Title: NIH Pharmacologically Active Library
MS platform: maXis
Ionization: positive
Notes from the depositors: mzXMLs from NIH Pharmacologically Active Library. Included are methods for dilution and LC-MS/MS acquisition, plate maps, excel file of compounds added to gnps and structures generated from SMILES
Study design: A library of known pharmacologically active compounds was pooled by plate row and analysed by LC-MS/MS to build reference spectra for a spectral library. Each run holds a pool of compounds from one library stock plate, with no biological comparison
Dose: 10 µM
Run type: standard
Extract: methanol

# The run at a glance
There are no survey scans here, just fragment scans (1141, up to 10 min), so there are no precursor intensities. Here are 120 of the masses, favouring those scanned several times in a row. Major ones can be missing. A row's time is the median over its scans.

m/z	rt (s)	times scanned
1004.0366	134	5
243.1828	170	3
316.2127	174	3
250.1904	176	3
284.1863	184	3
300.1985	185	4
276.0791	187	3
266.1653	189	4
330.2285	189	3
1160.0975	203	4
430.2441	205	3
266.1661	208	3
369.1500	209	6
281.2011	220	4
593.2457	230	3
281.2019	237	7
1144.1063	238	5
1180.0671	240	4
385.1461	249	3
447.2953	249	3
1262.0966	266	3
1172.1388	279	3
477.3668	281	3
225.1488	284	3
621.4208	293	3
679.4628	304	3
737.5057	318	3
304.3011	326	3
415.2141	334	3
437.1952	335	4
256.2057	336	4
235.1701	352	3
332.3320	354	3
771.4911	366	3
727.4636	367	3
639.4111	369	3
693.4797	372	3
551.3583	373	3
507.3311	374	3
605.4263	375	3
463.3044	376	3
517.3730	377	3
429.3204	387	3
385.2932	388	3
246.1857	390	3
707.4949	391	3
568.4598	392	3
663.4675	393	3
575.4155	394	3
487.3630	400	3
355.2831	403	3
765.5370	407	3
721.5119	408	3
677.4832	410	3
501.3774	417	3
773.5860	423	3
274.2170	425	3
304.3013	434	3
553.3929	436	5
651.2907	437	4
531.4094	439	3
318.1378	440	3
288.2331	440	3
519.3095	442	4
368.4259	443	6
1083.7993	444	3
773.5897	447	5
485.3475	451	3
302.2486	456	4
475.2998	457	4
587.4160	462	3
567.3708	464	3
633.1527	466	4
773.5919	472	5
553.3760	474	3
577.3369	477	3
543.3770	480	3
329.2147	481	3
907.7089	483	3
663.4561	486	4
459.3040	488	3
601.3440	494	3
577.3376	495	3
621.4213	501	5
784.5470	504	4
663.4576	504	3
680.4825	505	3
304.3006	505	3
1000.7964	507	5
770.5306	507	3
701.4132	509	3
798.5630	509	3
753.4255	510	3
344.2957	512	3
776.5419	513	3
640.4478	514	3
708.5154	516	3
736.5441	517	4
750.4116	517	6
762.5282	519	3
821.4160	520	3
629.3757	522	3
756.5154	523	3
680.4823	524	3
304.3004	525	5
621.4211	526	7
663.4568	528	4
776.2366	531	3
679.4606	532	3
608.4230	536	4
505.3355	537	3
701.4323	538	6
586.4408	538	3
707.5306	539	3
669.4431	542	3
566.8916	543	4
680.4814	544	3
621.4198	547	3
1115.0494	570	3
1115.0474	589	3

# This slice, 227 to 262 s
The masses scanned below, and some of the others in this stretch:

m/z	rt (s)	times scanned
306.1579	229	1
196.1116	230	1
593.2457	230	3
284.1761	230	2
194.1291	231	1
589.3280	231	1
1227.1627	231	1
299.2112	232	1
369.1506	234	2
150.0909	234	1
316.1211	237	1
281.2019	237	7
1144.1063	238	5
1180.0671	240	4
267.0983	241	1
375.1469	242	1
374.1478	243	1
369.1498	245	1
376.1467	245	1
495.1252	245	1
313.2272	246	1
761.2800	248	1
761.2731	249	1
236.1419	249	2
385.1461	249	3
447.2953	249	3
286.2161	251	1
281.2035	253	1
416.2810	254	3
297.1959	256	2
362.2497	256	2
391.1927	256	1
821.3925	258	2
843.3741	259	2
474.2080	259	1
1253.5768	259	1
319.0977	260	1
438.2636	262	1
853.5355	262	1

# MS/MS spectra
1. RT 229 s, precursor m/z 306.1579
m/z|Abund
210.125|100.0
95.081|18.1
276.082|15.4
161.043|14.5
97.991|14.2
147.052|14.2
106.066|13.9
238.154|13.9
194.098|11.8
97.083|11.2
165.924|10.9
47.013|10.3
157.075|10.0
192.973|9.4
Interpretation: Likely formula C17H21N3O ([M+Na]+, ion C17H21N3NaO+). Another ion of the same compound would help confirm this.
Peak assignments: 238.154 C15H21NNa+ (loss of C2N2O) | 194.098 C14H12N+ | 147.052 C6H8N2NaO+ | 106.066 C7H8N+

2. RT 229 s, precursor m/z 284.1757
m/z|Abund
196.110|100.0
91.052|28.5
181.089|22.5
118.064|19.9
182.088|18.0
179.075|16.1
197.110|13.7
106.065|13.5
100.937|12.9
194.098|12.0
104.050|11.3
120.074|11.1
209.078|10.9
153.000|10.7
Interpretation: Comes out with scan 1, and the two masses fit one molecule, C17H21N3O, as [M+Na]+ there and [M+H]+ here. That would make the ion C17H22N3O+.
Candidates for C17H21N3O [M+H]+, with the chance of each: N-(2-aminoethyl)-2-(N-benzylanilino)acetamide, NCCNC(=O)CN(Cc1ccccc1)c1ccccc1, p=0.06 | 3-(2-benzylanilino)-N'-hydroxy-2-methylpropanimidamide, CC(CNc1ccccc1Cc1ccccc1)C(N)=NO, p=0.05 | Cc1ccc(N(CC(=O)NCCN)c2ccccc2)cc1 (in silico), p=0.03 | none of these, p=0.86
Peak assignments: 196.110 C14H14N+ (loss of C3H8N2O) | 194.098 C14H12N+ (loss of C3H10N2O) | 118.064 C8H8N+ | 106.065 C7H8N+ | 104.050 C7H6N+ | 91.052 C7H7+

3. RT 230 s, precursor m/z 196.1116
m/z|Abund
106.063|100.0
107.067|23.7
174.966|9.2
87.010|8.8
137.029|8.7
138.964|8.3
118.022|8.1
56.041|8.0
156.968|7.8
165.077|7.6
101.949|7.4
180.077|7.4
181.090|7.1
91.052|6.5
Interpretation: Ion formula C14H14N+; adduct and structure open. Possibly formed in the source.
Peak assignments: 106.063 C7H8N+ (loss of C7H6) | 91.052 C7H7+

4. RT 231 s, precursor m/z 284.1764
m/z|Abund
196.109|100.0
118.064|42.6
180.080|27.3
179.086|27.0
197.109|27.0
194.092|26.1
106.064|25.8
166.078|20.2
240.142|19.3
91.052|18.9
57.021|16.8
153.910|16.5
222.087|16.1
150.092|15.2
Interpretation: Comes out with scan 1, and the two masses fit one molecule, C17H21N3O, as [M+Na]+ there and [M+H]+ here. The ion is then C17H22N3O+.
Peak assignments: 196.109 C14H14N+ (loss of C3H8N2O) | 180.080 C13H10N+ | 179.086 C14H11+ | 150.092 C9H12NO+ | 118.064 C8H8N+ | 106.064 C7H8N+ | 91.052 C7H7+

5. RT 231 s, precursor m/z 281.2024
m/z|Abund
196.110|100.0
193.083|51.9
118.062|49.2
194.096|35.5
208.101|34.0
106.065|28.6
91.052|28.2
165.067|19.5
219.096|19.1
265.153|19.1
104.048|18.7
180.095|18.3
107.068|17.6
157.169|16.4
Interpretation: Ion formula C19H25N2+; adduct and structure open. A better scan would help confirm this. Some main peaks are unassigned, so the spectrum may be mixed.

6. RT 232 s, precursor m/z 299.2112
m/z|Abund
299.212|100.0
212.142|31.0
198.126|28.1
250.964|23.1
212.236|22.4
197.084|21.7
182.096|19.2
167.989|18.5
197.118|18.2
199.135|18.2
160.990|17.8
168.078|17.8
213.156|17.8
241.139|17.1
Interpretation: Ion formula probably C19H27N2O+. Another ion of the same compound would help confirm this. Some main peaks are unassigned, so the spectrum may be mixed.

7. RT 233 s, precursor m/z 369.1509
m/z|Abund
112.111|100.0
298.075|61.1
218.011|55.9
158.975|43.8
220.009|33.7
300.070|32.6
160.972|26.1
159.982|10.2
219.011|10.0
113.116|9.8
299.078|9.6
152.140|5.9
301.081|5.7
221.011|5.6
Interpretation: [M+H]+ of C19H26Cl2N2O: CN(C(=O)Cc1ccc(Cl)c(Cl)c1)C1CCCCC1N1CCCC1. Likely class: Benzene and substituted derivatives.
Candidates for C19H26Cl2N2O [M+H]+, with the chance of each: CN(C(=O)Cc1ccc(Cl)c(Cl)c1)C1CCCCC1N1CCCC1, p=0.90 | none of these, p=0.10
Peak assignments: 298.075 C15H18Cl2NO+ from *C1CCCCC1N(C)C(=O)Cc1ccc(Cl)c(Cl)c1 | 218.011 C9H10Cl2NO+ from *N(C)C(=O)Cc1ccc(Cl)c(Cl)c1 | 158.975 C7H5Cl2+ from *Cc1ccc(Cl)c(Cl)c1 | 112.111 C7H14N+

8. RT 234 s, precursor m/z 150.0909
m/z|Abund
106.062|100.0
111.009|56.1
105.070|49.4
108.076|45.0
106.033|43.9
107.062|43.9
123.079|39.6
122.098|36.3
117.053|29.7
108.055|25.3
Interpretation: Ion formula probably C9H12NO+. Some main peaks are unassigned, so the spectrum may be mixed.

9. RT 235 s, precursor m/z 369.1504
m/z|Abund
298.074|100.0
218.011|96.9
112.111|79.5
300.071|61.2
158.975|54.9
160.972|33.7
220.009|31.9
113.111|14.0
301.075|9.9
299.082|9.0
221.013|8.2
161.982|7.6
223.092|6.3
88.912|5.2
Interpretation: Likely CN(C(=O)Cc1ccc(Cl)c(Cl)c1)C1CCCCC1N1CCCC1 (C19H26Cl2N2O, [M+H]+). Likely class: Benzene and substituted derivatives.
Candidates for C19H26Cl2N2O [M+H]+, with the chance of each: CN(C(=O)Cc1ccc(Cl)c(Cl)c1)C1CCCCC1N1CCCC1, p=0.90 | none of these, p=0.10
Peak assignments: 298.074 C15H18Cl2NO+ from *C1CCCCC1N(C)C(=O)Cc1ccc(Cl)c(Cl)c1 | 218.011 C9H10Cl2NO+ from *N(C)C(=O)Cc1ccc(Cl)c(Cl)c1 | 158.975 C7H5Cl2+ from *Cc1ccc(Cl)c(Cl)c1 | 112.111 C7H14N+

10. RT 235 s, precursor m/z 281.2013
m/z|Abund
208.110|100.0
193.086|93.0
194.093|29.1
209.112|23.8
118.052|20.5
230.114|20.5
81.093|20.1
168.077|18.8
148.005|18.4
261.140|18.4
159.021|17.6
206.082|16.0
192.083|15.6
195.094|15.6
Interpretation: [M+H]+ of C19H24N2; best candidate, uncertain: imipramine, CN(C)CCCN1c2ccccc2CCc2ccccc21. Some main peaks are unassigned, so the spectrum may be mixed.

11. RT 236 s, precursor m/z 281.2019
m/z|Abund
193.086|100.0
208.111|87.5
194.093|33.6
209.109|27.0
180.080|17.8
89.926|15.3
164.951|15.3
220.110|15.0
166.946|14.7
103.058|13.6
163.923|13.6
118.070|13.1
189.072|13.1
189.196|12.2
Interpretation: [M+H]+ of C19H24N2; best candidate, uncertain: imipramine, CN(C)CCCN1c2ccccc2CCc2ccccc21. Some main peaks are unassigned, so the spectrum may be mixed.

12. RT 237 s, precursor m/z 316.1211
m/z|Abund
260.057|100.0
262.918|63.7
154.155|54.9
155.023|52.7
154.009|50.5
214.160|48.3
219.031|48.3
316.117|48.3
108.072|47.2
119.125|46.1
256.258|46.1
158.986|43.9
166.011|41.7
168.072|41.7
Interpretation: [M+H]+ of C17H18ClN3O; best candidate, uncertain: Bumetrizole, Cc1cc(-n2nc3ccc(Cl)cc3n2)c(O)c(C(C)(C)C)c1. Some main peaks are unassigned, so the spectrum may be mixed.

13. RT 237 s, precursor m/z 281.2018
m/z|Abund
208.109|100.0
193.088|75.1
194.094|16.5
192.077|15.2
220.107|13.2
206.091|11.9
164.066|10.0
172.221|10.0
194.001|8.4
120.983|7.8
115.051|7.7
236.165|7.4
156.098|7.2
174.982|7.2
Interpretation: [M+H]+ of C19H24N2; best candidate, uncertain: imipramine, CN(C)CCCN1c2ccccc2CCc2ccccc21. Likely class: Benzazepines.
Candidates for C19H24N2 [M+H]+, with the chance of each: imipramine, CN(C)CCCN1c2ccccc2CCc2ccccc21, p=0.61 | Propazepine, CN(C)CCCN1Cc2ccccc2Cc2ccccc21, p=0.06 | none of these, p=0.33
Peak assignments: 208.109 C15H14N+ (loss of C4H11N)

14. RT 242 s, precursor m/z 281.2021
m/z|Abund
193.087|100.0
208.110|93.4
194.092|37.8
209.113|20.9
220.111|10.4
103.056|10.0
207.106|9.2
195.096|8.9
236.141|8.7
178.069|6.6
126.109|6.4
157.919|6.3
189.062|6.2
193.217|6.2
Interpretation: Likely formula C19H24N2 ([M+H]+, ion C19H25N2+).
Candidates for C19H24N2 [M+H]+, with the chance of each: imipramine, CN(C)CCCN1c2ccccc2CCc2ccccc21, p=0.25 | none of these, p=0.75
Peak assignments: 236.141 C17H18N+ (loss of C2H7N) | 208.110 C15H14N+ (loss of C4H11N) | 103.056 C8H7+

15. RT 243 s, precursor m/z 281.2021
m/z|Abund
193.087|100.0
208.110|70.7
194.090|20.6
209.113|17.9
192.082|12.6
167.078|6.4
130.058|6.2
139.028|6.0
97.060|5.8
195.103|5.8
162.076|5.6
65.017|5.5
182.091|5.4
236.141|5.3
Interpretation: Likely formula C19H24N2 ([M+H]+, ion C19H25N2+).
Candidates for C19H24N2 [M+H]+, with the chance of each: imipramine, CN(C)CCCN1c2ccccc2CCc2ccccc21, p=0.25 | none of these, p=0.75
Peak assignments: 236.141 C17H18N+ (loss of C2H7N) | 208.110 C15H14N+ (loss of C4H11N)

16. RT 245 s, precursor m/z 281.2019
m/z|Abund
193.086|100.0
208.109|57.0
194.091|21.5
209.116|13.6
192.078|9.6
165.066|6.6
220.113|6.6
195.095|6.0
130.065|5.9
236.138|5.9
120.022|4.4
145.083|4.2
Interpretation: Likely formula C19H24N2 ([M+H]+, ion C19H25N2+).
Candidates for C19H24N2 [M+H]+, with the chance of each: imipramine, CN(C)CCCN1c2ccccc2CCc2ccccc21, p=0.25 | none of these, p=0.75
Peak assignments: 208.109 C15H14N+ (loss of C4H11N) | 130.065 C9H8N+

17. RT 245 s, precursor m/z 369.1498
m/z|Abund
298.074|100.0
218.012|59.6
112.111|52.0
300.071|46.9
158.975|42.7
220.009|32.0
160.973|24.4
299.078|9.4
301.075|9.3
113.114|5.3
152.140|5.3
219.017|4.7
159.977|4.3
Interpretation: [M+H]+ of C19H26Cl2N2O: CN(C(=O)Cc1ccc(Cl)c(Cl)c1)C1CCCCC1N1CCCC1. Likely class: Benzene and substituted derivatives.
Candidates for C19H26Cl2N2O [M+H]+, with the chance of each: CN(C(=O)Cc1ccc(Cl)c(Cl)c1)C1CCCCC1N1CCCC1, p=0.91 | none of these, p=0.09
Peak assignments: 298.074 C15H18Cl2NO+ from *C1CCCCC1N(C)C(=O)Cc1ccc(Cl)c(Cl)c1 | 218.012 C9H10Cl2NO+ from *N(C)C(=O)Cc1ccc(Cl)c(Cl)c1 | 158.975 C7H5Cl2+ from *Cc1ccc(Cl)c(Cl)c1 | 112.111 C7H14N+

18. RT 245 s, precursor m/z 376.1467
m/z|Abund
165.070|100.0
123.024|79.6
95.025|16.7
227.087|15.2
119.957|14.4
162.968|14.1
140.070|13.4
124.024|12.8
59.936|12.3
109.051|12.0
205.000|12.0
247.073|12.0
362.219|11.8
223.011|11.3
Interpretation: [M+H]+ of C21H23ClFNO2; best candidate, uncertain: Haloperidol, O=C(CCCN1CCC(O)(c2ccc(Cl)cc2)CC1)c1ccc(F)cc1. Likely class: Organooxygen compounds.
Candidates for C21H23ClFNO2 [M+H]+, with the chance of each: Haloperidol, O=C(CCCN1CCC(O)(c2ccc(Cl)cc2)CC1)c1ccc(F)cc1, p=0.61 | O=C(CCCN1CCC(O)(c2ccc(Cl)cc2)CC1)c1ccccc1F, p=0.06 | none of these, p=0.33
Peak assignments: 227.087 C15H12FO+ | 140.070 C7H10NO2+ | 95.025 C3H8ClO+

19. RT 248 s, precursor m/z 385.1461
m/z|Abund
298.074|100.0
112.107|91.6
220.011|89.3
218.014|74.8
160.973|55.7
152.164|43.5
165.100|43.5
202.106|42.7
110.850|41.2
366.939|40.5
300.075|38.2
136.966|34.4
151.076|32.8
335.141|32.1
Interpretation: Likely formula C19H26Cl2N2O2 ([M+H]+, ion C19H27Cl2N2O2+). Some main peaks are unassigned, so the spectrum may be mixed.

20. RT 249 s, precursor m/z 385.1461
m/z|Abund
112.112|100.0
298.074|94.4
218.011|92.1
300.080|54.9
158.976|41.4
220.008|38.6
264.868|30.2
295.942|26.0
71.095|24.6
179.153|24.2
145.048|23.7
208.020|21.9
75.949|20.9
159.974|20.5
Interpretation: Likely formula C19H26Cl2N2O2 ([M+H]+, ion C19H27Cl2N2O2+).
Candidates for C19H26Cl2N2O2 [M+H]+, with the chance of each: CN(C(=O)Cc1ccc(Cl)c(Cl)c1)C1CCCCC1N1CCC(O)C1 (in silico), p=0.11 | CN(C(=O)Cc1ccc(Cl)c(Cl)c1)C1CCCCC1[N+]1([O-])CCCC1 (in silico), p=0.04 | none of these, p=0.85
Peak assignments: 298.074 C15H18Cl2NO+ (loss of C4H9NO) | 218.011 C9H10Cl2NO+ | 179.153 C11H19N2+ | 158.976 C7H5Cl2+ | 112.112 C7H14N+

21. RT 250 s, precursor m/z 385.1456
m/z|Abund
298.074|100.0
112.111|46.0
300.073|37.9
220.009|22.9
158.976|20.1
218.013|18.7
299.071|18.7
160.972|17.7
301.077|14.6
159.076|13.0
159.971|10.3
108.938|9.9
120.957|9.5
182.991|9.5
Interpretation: Likely formula C19H26Cl2N2O2 ([M+H]+, ion C19H27Cl2N2O2+).
Candidates for C19H26Cl2N2O2 [M+H]+, with the chance of each: CN(C(=O)Cc1ccc(Cl)c(Cl)c1)C1CCCCC1N1CCC(O)C1 (in silico), p=0.11 | CN(C(=O)Cc1ccc(Cl)c(Cl)c1)C1CCCCC1[N+]1([O-])CCCC1 (in silico), p=0.04 | none of these, p=0.85
Peak assignments: 299.071 C14H17Cl2N2O+ (loss of C5H10O) | 298.074 C15H18Cl2NO+ (loss of C4H9NO) | 218.013 C9H10Cl2NO+ | 159.971 C6H4Cl2N+ | 158.976 C7H5Cl2+ | 112.111 C7H14N+

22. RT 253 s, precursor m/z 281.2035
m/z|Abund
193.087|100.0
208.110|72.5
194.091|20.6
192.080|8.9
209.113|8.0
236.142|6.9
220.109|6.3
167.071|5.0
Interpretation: Likely formula C19H24N2 ([M+H]+, ion C19H25N2+).
Candidates for C19H24N2 [M+H]+, with the chance of each: imipramine, CN(C)CCCN1c2ccccc2CCc2ccccc21, p=0.26 | none of these, p=0.74
Peak assignments: 236.142 C17H18N+ (loss of C2H7N) | 208.110 C15H14N+ (loss of C4H11N)

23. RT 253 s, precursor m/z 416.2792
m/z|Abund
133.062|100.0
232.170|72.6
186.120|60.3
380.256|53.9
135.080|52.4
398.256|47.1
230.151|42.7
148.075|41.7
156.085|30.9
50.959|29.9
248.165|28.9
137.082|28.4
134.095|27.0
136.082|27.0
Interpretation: Ion formula C25H38NO4+; adduct and structure open. Some main peaks are unassigned, so the spectrum may be mixed.

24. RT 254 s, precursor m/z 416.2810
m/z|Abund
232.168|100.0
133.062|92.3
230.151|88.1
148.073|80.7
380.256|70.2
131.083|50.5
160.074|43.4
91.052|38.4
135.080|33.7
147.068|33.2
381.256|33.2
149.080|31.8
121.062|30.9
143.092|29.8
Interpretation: [M+H]+ of C25H37NO4: Salmeterol, OCc1cc(C(O)CNCCCCCCOCCCCc2ccccc2)ccc1O, or an isomer much like it. Likely class: Benzene and substituted derivatives.
Candidates for C25H37NO4 [M+H]+, with the chance of each: Salmeterol, OCc1cc(C(O)CNCCCCCCOCCCCc2ccccc2)ccc1O, p=0.45 | none of these, p=0.55
Peak assignments: 380.256 C25H34NO2+ (loss of 2 H2O) | 232.168 C15H22NO+ | 230.151 C15H20NO+ | 160.074 C10H10NO+ | 149.080 C6H13O4+ | 135.080 C9H11O+ | 91.052 C7H7+

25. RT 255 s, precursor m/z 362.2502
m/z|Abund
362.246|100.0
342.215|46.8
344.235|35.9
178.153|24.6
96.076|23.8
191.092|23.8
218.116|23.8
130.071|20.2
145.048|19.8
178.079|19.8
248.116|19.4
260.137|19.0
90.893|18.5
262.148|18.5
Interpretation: Ion formula probably C25H32NO+. Some main peaks are unassigned, so the spectrum may be mixed.

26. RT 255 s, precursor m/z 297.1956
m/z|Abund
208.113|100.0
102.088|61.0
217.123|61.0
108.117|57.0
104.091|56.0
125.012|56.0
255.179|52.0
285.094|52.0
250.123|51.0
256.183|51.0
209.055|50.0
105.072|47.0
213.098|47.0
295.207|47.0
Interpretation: Ion formula probably C19H25N2O+. A better scan would help confirm this. Some main peaks are unassigned, so the spectrum may be mixed.

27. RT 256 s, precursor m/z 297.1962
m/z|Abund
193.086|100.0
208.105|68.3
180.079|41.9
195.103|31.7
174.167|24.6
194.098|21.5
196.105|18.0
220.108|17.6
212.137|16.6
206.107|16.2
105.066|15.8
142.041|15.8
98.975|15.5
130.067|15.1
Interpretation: Ion formula probably C19H25N2O+. Some main peaks are unassigned, so the spectrum may be mixed.

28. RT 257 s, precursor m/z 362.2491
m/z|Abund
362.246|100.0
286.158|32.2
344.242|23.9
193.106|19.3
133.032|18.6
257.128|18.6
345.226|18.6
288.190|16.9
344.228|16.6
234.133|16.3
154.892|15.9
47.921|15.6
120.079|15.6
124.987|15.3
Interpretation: Ion formula probably C25H32NO+. A better scan would help confirm this. Some main peaks are unassigned, so the spectrum may be mixed.

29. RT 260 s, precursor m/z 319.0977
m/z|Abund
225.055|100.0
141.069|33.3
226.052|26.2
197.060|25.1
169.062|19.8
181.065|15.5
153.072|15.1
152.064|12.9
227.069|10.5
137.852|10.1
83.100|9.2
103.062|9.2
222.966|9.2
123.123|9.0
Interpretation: [M+H]+ of C20H14O4; best candidate, uncertain: Phenolphthalein, O=C1OC(c2ccc(O)cc2)(c2ccc(O)cc2)c2ccccc21.
Candidates for C20H14O4 [M+H]+, with the chance of each: Phenolphthalein, O=C1OC(c2ccc(O)cc2)(c2ccc(O)cc2)c2ccccc21, p=0.57 | 3-(2-hydroxyphenyl)-3-(4-hydroxyphenyl)-2-benzofuran-1-one, O=C1OC(c2ccc(O)cc2)(c2ccccc2O)c2ccccc21, p=0.13 | 3,3-bis(3-hydroxyphenyl)-2-benzofuran-1-one, O=C1OC(c2cccc(O)c2)(c2cccc(O)c2)c2ccccc21, p=0.03 | none of these, p=0.27
Peak assignments: 227.069 C14H11O3+ (loss of C6H4O) | 225.055 C14H9O3+ (loss of C6H6O) | 197.060 C13H9O2+ | 181.065 C13H9O+ | 141.069 C11H9+

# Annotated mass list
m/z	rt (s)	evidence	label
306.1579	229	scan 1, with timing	probably [M+Na]+ of the molecule that gives 284.1761 (C17H21N3O)
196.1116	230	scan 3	probably C14H14N+
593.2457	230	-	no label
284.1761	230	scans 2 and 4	probably C17H21N3O [M+H]+
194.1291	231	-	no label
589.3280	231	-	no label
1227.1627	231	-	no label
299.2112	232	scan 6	tentatively C19H27N2O+ (the spectrum may be mixed)
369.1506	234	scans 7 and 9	CN(C(=O)Cc1ccc(Cl)c(Cl)c1)C1CCCCC1N1CCCC1, C19H26Cl2N2O [M+H]+
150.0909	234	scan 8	tentatively C9H12NO+ (the spectrum may be mixed)
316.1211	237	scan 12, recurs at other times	tentatively Bumetrizole, C17H18ClN3O [M+H]+ (the spectrum may be mixed), usually a lab contaminant (perhaps background, or a peak's tail)
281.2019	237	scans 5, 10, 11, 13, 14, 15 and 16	tentatively imipramine, C19H24N2 [M+H]+ (the spectrum may be mixed)
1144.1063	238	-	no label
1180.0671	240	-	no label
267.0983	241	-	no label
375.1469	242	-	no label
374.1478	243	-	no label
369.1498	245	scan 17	CN(C(=O)Cc1ccc(Cl)c(Cl)c1)C1CCCCC1N1CCCC1, C19H26Cl2N2O [M+H]+
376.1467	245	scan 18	tentatively Haloperidol, C21H23ClFNO2 [M+H]+
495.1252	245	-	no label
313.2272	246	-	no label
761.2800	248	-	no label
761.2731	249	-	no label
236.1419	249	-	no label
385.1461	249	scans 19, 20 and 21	probably C19H26Cl2N2O2 [M+H]+ (the spectrum may be mixed)
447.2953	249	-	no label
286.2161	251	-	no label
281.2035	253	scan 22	probably C19H24N2 [M+H]+
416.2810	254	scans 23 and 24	Salmeterol or an isomer, C25H37NO4 [M+H]+
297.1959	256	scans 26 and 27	tentatively C19H25N2O+ (the spectrum may be mixed)
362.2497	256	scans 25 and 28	tentatively C25H32NO+ (the spectrum may be mixed)
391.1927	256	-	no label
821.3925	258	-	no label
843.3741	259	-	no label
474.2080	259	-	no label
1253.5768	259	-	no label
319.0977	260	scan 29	tentatively Phenolphthalein, C20H14O4 [M+H]+, usually a lab contaminant
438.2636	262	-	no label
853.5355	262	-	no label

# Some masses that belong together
- At 230 s, 2 masses probably come from one molecule, C17H21N3O: 284.1761 [M+H]+ and 306.1579 [M+Na]+.